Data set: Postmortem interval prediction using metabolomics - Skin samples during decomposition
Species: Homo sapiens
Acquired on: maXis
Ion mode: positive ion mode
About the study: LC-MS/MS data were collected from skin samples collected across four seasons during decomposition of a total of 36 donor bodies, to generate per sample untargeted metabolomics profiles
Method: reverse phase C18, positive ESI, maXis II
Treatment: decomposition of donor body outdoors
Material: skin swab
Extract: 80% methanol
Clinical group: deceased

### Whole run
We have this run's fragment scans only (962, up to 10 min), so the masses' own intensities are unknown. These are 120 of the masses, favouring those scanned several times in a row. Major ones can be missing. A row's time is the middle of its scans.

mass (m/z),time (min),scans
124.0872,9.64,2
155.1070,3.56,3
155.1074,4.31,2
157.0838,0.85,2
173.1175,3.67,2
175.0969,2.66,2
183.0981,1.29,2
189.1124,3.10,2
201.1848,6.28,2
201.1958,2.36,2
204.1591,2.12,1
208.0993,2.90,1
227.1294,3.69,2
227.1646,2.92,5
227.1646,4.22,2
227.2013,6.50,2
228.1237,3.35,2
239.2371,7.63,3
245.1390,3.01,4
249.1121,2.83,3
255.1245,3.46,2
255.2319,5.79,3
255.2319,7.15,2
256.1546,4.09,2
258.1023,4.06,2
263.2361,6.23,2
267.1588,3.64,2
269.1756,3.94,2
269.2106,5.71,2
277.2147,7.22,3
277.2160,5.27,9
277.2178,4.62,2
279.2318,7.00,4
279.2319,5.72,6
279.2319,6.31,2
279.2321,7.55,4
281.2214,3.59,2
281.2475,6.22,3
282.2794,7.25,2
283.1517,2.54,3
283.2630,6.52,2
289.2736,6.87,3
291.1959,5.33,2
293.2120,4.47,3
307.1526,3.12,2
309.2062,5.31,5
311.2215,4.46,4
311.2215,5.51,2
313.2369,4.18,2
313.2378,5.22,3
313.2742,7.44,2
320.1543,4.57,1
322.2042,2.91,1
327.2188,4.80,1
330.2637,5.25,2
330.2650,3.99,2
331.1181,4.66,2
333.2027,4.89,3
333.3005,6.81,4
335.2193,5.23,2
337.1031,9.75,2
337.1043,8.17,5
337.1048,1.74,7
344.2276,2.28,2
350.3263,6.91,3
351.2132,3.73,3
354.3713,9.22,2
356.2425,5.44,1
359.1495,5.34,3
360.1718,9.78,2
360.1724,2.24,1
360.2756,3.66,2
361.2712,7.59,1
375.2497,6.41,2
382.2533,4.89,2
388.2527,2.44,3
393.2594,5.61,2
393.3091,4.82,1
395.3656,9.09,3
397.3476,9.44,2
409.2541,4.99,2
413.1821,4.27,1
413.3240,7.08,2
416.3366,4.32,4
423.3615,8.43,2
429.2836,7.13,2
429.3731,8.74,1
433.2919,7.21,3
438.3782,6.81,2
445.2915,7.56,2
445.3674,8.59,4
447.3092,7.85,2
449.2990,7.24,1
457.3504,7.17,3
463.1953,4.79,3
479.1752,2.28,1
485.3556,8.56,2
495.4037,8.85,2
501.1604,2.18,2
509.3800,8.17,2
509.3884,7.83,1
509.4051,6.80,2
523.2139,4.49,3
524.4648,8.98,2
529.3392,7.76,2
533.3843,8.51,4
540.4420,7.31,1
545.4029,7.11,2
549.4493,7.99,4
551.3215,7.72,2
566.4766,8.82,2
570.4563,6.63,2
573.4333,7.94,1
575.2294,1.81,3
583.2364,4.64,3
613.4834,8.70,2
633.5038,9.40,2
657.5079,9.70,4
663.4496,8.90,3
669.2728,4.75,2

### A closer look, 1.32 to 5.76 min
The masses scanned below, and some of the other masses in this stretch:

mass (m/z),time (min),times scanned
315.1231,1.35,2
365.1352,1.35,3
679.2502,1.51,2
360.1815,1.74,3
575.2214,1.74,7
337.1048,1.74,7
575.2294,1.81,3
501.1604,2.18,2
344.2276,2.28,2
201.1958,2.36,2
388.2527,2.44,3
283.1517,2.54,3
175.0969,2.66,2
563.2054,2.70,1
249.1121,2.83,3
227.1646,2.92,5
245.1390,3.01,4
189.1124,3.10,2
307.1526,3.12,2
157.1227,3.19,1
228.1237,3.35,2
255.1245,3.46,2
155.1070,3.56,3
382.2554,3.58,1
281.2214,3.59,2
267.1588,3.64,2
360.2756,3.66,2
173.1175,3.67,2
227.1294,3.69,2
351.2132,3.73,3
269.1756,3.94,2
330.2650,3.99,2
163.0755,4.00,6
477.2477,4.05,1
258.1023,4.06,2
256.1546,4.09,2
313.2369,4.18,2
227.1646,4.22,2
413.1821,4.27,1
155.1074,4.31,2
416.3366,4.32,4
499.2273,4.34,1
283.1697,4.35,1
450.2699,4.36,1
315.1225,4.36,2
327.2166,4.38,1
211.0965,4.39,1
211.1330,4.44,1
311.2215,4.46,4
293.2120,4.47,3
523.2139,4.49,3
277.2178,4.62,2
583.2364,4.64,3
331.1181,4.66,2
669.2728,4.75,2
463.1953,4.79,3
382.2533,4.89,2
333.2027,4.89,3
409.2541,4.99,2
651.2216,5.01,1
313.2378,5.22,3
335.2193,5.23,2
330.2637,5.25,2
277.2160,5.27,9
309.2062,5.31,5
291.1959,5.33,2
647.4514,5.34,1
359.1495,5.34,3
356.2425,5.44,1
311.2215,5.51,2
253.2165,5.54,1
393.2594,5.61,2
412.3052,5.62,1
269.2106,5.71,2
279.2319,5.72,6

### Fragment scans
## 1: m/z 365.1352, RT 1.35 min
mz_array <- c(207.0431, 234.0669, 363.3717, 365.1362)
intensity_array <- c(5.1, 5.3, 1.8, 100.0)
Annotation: Best ion formula, uncertain: C20H22NaO5+. This scan alone may not settle the call.
Chance of each structure for C20H22O5 [M+Na]+: Di(propylene glycol) dibenzoate, CC(COCC(C)OC(=O)c1ccccc1)OC(=O)c1ccccc1 (10%); none of these (90%)

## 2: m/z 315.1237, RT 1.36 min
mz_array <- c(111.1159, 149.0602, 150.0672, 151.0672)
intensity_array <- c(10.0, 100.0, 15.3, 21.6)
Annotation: [M+H]+ of C18H18O5; best candidate, uncertain: Diethylene glycol dibenzoate, O=C(OCCOCCOC(=O)c1ccccc1)c1ccccc1. This scan alone may not settle the call.
Chance of each structure for C18H18O5 [M+H]+: Diethylene glycol dibenzoate, O=C(OCCOCCOC(=O)c1ccccc1)c1ccccc1 (62%); none of these (38%)
Assigned peaks: m/z 149.0602 C9H9O2+

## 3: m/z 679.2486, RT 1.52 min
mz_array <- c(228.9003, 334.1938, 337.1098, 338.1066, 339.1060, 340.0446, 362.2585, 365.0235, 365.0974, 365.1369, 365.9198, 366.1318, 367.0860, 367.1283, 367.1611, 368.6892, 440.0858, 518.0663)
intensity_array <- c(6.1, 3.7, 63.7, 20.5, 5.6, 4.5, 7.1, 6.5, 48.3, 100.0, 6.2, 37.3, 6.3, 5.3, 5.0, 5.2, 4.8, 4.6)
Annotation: Best ion formula, uncertain: C35H35N8O5S+. This scan alone may not settle the call.
Chance of each structure for C35H34N8O5S [M+H]+: [C-]#[N+]C(=Cc1cc2c(s1)-c1ccc(N(C)CCOC(=O)NCc3ccc(COc4nc(N)nc5nc[nH]c45)cc3)cc1C2(C)C)C(=O)OC (17%); COC(=O)C(C#N)=Cc1cc2c(s1)-c1ccc(N(C)CCOC(=O)NCc3ccc(COc4nc(N)nc5nc[nH]c45)cc3)cc1C2(C)C (8%); none of these (75%)

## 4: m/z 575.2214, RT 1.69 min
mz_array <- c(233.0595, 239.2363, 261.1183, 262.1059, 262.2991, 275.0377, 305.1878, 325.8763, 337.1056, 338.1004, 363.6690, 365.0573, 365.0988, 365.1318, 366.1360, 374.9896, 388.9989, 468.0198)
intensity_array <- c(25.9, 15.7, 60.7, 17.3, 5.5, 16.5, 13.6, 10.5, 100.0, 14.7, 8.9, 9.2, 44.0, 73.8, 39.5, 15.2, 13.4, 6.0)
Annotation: C31H36NaO9+; most likely C31H36O9 as [M+Na]+. No structure assigned. This scan alone may not settle the call.

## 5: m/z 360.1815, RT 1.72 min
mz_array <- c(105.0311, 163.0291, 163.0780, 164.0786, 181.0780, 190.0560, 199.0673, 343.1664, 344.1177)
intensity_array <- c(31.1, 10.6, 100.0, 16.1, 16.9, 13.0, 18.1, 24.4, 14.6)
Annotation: Best ion formula, uncertain: C20H26NO5+. Much of the strong signal is not assigned to this ion.

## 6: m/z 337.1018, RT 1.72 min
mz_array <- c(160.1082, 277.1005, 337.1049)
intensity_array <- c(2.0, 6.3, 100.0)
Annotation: Ion formula C18H18NaO5+; adduct and structure open. This ion alone may not settle the call.

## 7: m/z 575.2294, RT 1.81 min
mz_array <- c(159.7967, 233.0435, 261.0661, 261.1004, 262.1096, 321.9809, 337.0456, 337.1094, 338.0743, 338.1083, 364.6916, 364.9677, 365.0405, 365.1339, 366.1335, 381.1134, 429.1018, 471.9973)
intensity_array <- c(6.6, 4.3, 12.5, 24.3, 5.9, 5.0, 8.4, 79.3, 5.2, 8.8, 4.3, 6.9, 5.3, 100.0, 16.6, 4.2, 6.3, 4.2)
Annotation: C31H36NaO9+; most likely C31H36O9 as [M+Na]+. No structure assigned. This scan alone may not settle the call.
Assigned peaks: m/z 365.1339 C20H22NaO5+; m/z 337.1094 C20H17O5+

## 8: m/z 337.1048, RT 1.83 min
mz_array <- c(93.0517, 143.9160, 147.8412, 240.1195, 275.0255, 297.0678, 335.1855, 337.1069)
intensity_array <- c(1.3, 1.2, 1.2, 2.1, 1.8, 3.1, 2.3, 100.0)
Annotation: Best ion formula, uncertain: C20H17O5+. This scan alone may not settle the call.

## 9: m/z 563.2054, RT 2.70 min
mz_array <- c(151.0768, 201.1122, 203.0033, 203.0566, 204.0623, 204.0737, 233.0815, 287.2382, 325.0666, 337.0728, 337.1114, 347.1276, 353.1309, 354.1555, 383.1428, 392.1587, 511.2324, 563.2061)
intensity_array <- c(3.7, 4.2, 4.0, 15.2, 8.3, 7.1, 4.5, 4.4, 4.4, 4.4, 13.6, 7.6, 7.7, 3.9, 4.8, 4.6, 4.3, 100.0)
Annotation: Mass differences fit C6H12O6 to 383.1428.

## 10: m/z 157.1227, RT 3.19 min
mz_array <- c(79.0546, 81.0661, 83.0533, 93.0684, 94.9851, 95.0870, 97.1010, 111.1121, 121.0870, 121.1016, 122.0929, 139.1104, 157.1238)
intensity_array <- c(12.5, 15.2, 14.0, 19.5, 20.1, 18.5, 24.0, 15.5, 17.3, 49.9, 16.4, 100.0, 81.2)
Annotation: C9H17O2+; most likely C9H16O2 as [M+H]+. No structure assigned.
Chance of each structure for C9H16O2 [M+H]+: Delta-nonalactone, CCCCC1CCCC(=O)O1 (24%); -Nonanolactone, CCCCCC1CCC(=O)O1 (7%); 3-Methyl-4-octanolide, CCCCC1OC(=O)CC1C (6%); none of these (63%)
Assigned peaks: m/z 157.1238 C9H17O2+ (precursor); m/z 139.1104 C9H15O+ (loss of H2O); m/z 121.1016 C9H13+ (loss of 2 H2O); m/z 97.1010 C7H13+ (loss of C2H4O2); m/z 95.0870 C7H11+ (loss of C2H6O2); m/z 93.0684 C7H9+; m/z 79.0546 C6H7+

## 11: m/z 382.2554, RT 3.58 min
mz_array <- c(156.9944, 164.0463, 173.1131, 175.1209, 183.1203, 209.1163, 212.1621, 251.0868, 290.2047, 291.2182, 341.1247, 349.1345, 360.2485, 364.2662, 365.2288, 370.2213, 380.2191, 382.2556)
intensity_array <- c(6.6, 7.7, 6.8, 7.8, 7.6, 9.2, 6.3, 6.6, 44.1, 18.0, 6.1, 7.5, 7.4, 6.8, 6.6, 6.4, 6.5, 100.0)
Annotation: Mass differences fit NH3 to 365.2288.

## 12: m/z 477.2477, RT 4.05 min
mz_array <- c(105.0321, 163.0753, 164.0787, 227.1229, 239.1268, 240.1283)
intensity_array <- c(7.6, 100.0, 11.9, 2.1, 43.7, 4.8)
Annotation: C26H37O8+; most likely C13H18O4 as [2M+H]+. No structure assigned. Class: Benzene and substituted derivatives. This ion alone may not settle the call.
Assigned peaks: m/z 239.1268 C13H19O4+; m/z 163.0753 C10H11O2+; m/z 105.0321 C7H5O+

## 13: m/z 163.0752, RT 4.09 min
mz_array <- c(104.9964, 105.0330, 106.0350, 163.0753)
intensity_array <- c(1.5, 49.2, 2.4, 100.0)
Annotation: Ion formula C10H11O2+; adduct and structure open. May be an in-source fragment.
Assigned peaks: m/z 163.0753 C10H11O2+ (precursor); m/z 105.0330 C7H5O+ (loss of C3H6O)

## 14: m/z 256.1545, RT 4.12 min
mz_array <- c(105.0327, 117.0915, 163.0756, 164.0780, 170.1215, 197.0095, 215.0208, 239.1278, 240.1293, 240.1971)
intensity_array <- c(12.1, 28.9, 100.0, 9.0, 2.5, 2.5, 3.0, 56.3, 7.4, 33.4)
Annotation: Comes out with scan 12, and together they fit one molecule, C13H18O4, as [2M+H]+ there and [M+NH4]+ here. That would make the ion C13H22NO4+.
Assigned peaks: m/z 239.1278 C13H19O4+ (loss of NH3); m/z 163.0756 C10H11O2+; m/z 117.0915 C6H13O2+; m/z 105.0327 C7H5O+

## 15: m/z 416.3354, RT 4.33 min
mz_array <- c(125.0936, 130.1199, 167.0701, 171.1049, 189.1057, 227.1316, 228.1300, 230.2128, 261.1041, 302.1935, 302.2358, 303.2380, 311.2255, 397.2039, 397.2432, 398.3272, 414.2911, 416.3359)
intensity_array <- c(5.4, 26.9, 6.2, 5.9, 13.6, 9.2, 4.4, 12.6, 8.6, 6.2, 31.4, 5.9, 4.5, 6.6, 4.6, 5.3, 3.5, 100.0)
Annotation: Best ion formula, uncertain: C23H46NO5+. This scan alone may not settle the call.

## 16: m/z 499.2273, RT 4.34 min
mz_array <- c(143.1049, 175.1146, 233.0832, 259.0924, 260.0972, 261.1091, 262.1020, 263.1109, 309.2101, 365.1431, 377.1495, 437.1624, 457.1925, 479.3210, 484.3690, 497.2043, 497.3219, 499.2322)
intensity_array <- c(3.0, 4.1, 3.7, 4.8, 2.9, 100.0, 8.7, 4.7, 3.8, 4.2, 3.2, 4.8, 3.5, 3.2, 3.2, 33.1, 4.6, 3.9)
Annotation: Best ion formula, uncertain: C26H36NaO8+. This scan alone may not settle the call.
Assigned peaks: m/z 499.2322 C26H36NaO8+ (precursor); m/z 261.1091 C13H18NaO4+; m/z 259.0924 C13H16NaO4+

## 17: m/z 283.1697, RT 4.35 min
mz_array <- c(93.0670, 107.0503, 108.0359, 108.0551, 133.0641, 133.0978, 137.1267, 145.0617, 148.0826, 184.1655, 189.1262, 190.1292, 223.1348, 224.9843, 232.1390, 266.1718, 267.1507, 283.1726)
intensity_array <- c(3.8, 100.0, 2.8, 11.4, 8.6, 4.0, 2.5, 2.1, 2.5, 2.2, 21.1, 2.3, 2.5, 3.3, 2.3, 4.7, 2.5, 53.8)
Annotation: Ion formula C19H23O2+; adduct and structure open. This scan alone may not settle the call.
Assigned peaks: m/z 283.1726 C19H23O2+ (precursor); m/z 189.1262 C13H17O+ (loss of C6H6O); m/z 133.0641 C9H9O+; m/z 107.0503 C7H7O+

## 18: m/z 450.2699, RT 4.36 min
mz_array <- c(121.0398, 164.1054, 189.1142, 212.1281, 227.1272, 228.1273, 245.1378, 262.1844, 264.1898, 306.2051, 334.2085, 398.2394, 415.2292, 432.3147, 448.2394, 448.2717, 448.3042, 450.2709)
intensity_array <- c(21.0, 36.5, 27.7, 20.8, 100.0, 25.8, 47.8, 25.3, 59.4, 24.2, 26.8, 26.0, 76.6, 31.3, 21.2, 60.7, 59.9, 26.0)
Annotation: Ion formula C21H40NO9+; adduct and structure open. This scan alone may not settle the call.

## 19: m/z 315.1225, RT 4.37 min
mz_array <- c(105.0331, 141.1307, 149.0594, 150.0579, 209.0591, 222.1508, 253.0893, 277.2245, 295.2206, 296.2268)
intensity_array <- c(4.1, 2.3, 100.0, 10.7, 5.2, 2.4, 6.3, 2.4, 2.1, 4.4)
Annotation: Tentatively Diethylene glycol dibenzoate, O=C(OCCOCCOC(=O)c1ccccc1)c1ccccc1 or a related isomer (C18H18O5, [M+H]+).
Chance of each structure for C18H18O5 [M+H]+: Diethylene glycol dibenzoate, O=C(OCCOCCOC(=O)c1ccccc1)c1ccccc1 (43%); none of these (57%)
Assigned peaks: m/z 209.0591 C14H9O2+; m/z 149.0594 C9H9O2+; m/z 105.0331 C7H5O+

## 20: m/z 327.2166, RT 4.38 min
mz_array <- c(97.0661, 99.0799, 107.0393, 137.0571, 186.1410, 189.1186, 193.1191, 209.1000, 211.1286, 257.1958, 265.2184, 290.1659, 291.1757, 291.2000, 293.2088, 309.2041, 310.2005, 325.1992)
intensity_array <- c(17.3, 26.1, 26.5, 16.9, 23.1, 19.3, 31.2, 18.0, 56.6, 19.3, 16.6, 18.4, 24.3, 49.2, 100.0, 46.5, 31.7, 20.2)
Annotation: Best ion formula, uncertain: C18H31O5+. This scan alone may not settle the call. Much of the strong signal is not assigned to this ion.

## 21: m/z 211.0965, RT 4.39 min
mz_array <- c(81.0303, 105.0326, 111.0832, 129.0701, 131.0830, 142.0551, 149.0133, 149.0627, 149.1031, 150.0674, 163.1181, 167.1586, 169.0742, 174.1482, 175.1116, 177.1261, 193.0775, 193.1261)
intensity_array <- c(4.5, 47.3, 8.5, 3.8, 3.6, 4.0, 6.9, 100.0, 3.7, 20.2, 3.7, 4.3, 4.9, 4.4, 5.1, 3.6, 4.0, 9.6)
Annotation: Ion formula C11H15O4+; adduct and structure open. This scan alone may not settle the call.

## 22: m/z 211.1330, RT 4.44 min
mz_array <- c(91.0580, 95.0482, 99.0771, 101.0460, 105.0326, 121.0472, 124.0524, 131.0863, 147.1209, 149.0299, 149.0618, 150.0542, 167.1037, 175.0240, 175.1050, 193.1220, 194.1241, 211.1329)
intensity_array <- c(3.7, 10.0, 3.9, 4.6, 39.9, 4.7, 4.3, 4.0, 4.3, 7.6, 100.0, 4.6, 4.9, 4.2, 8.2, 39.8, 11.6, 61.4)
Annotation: Best ion formula, uncertain: C12H19O3+.

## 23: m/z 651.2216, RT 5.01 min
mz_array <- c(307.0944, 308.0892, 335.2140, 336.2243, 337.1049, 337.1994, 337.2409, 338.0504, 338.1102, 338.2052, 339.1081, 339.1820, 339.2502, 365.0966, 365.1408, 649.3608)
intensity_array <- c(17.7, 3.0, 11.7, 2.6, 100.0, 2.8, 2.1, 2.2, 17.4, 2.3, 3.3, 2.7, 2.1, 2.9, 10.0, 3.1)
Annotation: Ion formula C36H36NaO10+; adduct and structure open.

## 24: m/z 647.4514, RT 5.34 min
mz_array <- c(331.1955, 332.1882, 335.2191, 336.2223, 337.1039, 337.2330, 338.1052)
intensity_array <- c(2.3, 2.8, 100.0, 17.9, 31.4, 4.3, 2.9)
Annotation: Ion formula C36H64NaO8+; adduct and structure open.
Assigned peaks: m/z 337.2330 C18H34NaO4+

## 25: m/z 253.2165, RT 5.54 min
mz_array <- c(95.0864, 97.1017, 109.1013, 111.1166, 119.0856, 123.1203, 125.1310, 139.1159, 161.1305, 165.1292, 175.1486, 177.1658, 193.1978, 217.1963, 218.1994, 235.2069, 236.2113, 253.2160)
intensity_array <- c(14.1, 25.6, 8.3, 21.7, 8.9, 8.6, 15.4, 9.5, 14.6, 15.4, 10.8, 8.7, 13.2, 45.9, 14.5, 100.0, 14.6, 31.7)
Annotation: Ion formula C16H29O2+; adduct and structure open.
Assigned peaks: m/z 253.2160 C16H29O2+ (precursor); m/z 235.2069 C16H27O+ (loss of H2O); m/z 217.1963 C16H25+ (loss of 2 H2O); m/z 177.1658 C13H21+ (loss of C3H8O2); m/z 175.1486 C13H19+; m/z 165.1292 C11H17O+ (loss of C5H12O); m/z 125.1310 C9H17+; m/z 119.0856 C9H11+; m/z 111.1166 C8H15+; m/z 109.1013 C8H13+; m/z 97.1017 C7H13+; m/z 95.0864 C7H11+

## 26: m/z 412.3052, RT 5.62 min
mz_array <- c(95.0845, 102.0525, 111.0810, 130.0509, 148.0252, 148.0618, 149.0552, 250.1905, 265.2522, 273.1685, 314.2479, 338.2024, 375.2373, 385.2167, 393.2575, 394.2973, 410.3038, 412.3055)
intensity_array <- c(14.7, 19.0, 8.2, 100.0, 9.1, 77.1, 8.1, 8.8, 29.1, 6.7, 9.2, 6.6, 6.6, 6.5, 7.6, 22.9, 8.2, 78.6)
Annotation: C23H42NO5+; most likely C23H41NO5 as [M+H]+. No structure assigned.
Assigned peaks: m/z 412.3055 C23H42NO5+ (precursor); m/z 394.2973 C23H40NO4+ (loss of H2O); m/z 314.2479 C21H32NO+; m/z 273.1685 C14H25O5+; m/z 265.2522 C18H33O+; m/z 148.0618 C5H10NO4+; m/z 148.0252 C4H6NO5+; m/z 130.0509 C5H8NO3+; m/z 111.0810 C7H11O+; m/z 95.0845 C7H11+

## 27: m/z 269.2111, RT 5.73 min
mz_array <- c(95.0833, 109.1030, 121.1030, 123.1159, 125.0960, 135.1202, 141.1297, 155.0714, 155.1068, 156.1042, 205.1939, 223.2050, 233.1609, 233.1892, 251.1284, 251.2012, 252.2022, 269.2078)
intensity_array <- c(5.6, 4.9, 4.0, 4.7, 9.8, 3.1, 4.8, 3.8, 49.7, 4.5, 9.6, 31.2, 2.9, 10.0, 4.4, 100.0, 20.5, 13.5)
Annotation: C16H29O3+; most likely C16H28O3 as [M+H]+. No structure assigned.
Assigned peaks: m/z 251.2012 C16H27O2+ (loss of H2O); m/z 233.1892 C16H25O+ (loss of 2 H2O); m/z 223.2050 C15H27O+ (loss of CH2O2); m/z 205.1939 C15H25+ (loss of CH2O2 + H2O); m/z 155.1068 C9H15O2+; m/z 125.0960 C8H13O+; m/z 123.1159 C9H15+; m/z 121.1030 C9H13+; m/z 109.1030 C8H13+

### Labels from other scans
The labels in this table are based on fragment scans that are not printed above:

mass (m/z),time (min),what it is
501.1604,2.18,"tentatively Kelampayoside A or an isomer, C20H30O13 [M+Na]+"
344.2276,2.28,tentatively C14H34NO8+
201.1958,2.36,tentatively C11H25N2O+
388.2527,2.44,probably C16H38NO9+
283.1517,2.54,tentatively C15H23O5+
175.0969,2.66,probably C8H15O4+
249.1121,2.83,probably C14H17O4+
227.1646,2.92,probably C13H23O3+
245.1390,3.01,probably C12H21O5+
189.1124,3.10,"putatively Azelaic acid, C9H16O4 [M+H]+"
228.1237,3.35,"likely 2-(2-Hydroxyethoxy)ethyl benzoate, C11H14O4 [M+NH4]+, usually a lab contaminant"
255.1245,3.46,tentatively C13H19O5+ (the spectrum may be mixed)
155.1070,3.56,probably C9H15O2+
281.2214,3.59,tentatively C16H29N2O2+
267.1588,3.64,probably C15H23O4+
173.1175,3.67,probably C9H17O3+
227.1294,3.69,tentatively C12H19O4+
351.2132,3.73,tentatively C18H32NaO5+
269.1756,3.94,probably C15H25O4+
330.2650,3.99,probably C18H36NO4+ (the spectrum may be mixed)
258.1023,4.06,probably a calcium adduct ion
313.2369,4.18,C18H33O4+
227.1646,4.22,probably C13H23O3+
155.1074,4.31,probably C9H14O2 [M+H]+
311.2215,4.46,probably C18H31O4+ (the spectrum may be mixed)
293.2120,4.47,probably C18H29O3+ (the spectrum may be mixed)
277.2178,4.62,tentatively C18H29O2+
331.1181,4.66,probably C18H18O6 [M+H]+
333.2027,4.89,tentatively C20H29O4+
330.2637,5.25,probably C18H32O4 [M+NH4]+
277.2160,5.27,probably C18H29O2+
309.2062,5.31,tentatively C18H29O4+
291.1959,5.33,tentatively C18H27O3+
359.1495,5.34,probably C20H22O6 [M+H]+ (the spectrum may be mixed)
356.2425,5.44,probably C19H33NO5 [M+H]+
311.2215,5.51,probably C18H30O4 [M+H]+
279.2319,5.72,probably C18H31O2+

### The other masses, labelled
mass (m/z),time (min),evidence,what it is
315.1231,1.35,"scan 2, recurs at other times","tentatively Diethylene glycol dibenzoate, C18H18O5 [M+H]+, usually a lab contaminant (perhaps background, or a peak's tail)"
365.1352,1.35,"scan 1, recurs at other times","tentatively C20H22NaO5+ (perhaps background, or a peak's tail)"
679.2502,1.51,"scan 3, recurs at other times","tentatively C35H35N8O5S+ (perhaps background, or a peak's tail)"
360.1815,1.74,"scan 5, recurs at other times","tentatively C20H26NO5+ (the spectrum may be mixed) (perhaps background, or a peak's tail)"
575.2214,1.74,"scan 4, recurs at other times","probably C31H36O9 [M+Na]+ (perhaps background, or a peak's tail)"
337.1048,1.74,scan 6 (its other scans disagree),probably C18H18NaO5+
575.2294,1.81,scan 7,probably C31H36O9 [M+Na]+
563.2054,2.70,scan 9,unassigned
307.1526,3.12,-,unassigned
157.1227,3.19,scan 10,probably C9H16O2 [M+H]+
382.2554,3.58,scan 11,unassigned
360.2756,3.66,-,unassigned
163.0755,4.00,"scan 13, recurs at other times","C10H11O2+ (perhaps background, or a peak's tail)"
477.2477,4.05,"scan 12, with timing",probably [2M+H]+ of the molecule that gives 256.1546 (C13H18O4)
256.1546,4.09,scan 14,probably C13H18O4 [M+NH4]+
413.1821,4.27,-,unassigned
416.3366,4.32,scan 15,tentatively C23H46NO5+
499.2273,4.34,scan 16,tentatively C26H36NaO8+
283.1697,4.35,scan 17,probably C19H23O2+
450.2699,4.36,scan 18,probably C21H40NO9+
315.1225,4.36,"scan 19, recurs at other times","tentatively Diethylene glycol dibenzoate or an isomer, C18H18O5 [M+H]+, usually a lab contaminant (perhaps background, or a peak's tail)"
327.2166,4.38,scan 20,tentatively C18H31O5+ (the spectrum may be mixed)
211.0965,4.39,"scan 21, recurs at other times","probably C11H15O4+ (perhaps background, or a peak's tail)"
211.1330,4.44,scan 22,tentatively C12H19O3+
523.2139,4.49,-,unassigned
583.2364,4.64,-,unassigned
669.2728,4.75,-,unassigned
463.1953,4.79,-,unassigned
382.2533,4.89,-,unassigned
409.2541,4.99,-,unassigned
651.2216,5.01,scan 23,C36H36NaO10+
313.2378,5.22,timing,probably [M+H]+ of the molecule that gives 330.2637 (C18H32O4)
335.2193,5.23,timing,probably [M+Na]+ of the molecule that gives 330.2637 (C18H32O4)
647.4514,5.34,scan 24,C36H64NaO8+
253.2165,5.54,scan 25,C16H29O2+
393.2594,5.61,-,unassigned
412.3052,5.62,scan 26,probably C23H41NO5 [M+H]+
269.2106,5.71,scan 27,probably C16H28O3 [M+H]+

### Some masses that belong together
- At 4.09 min, 2 masses probably come from one molecule, C13H18O4: 256.1546 [M+NH4]+ and 477.2477 [2M+H]+.
- At 5.25 min, 3 masses probably come from one molecule, C18H32O4: 330.2637 [M+NH4]+, 313.2378 [M+H]+ and 335.2193 [M+Na]+.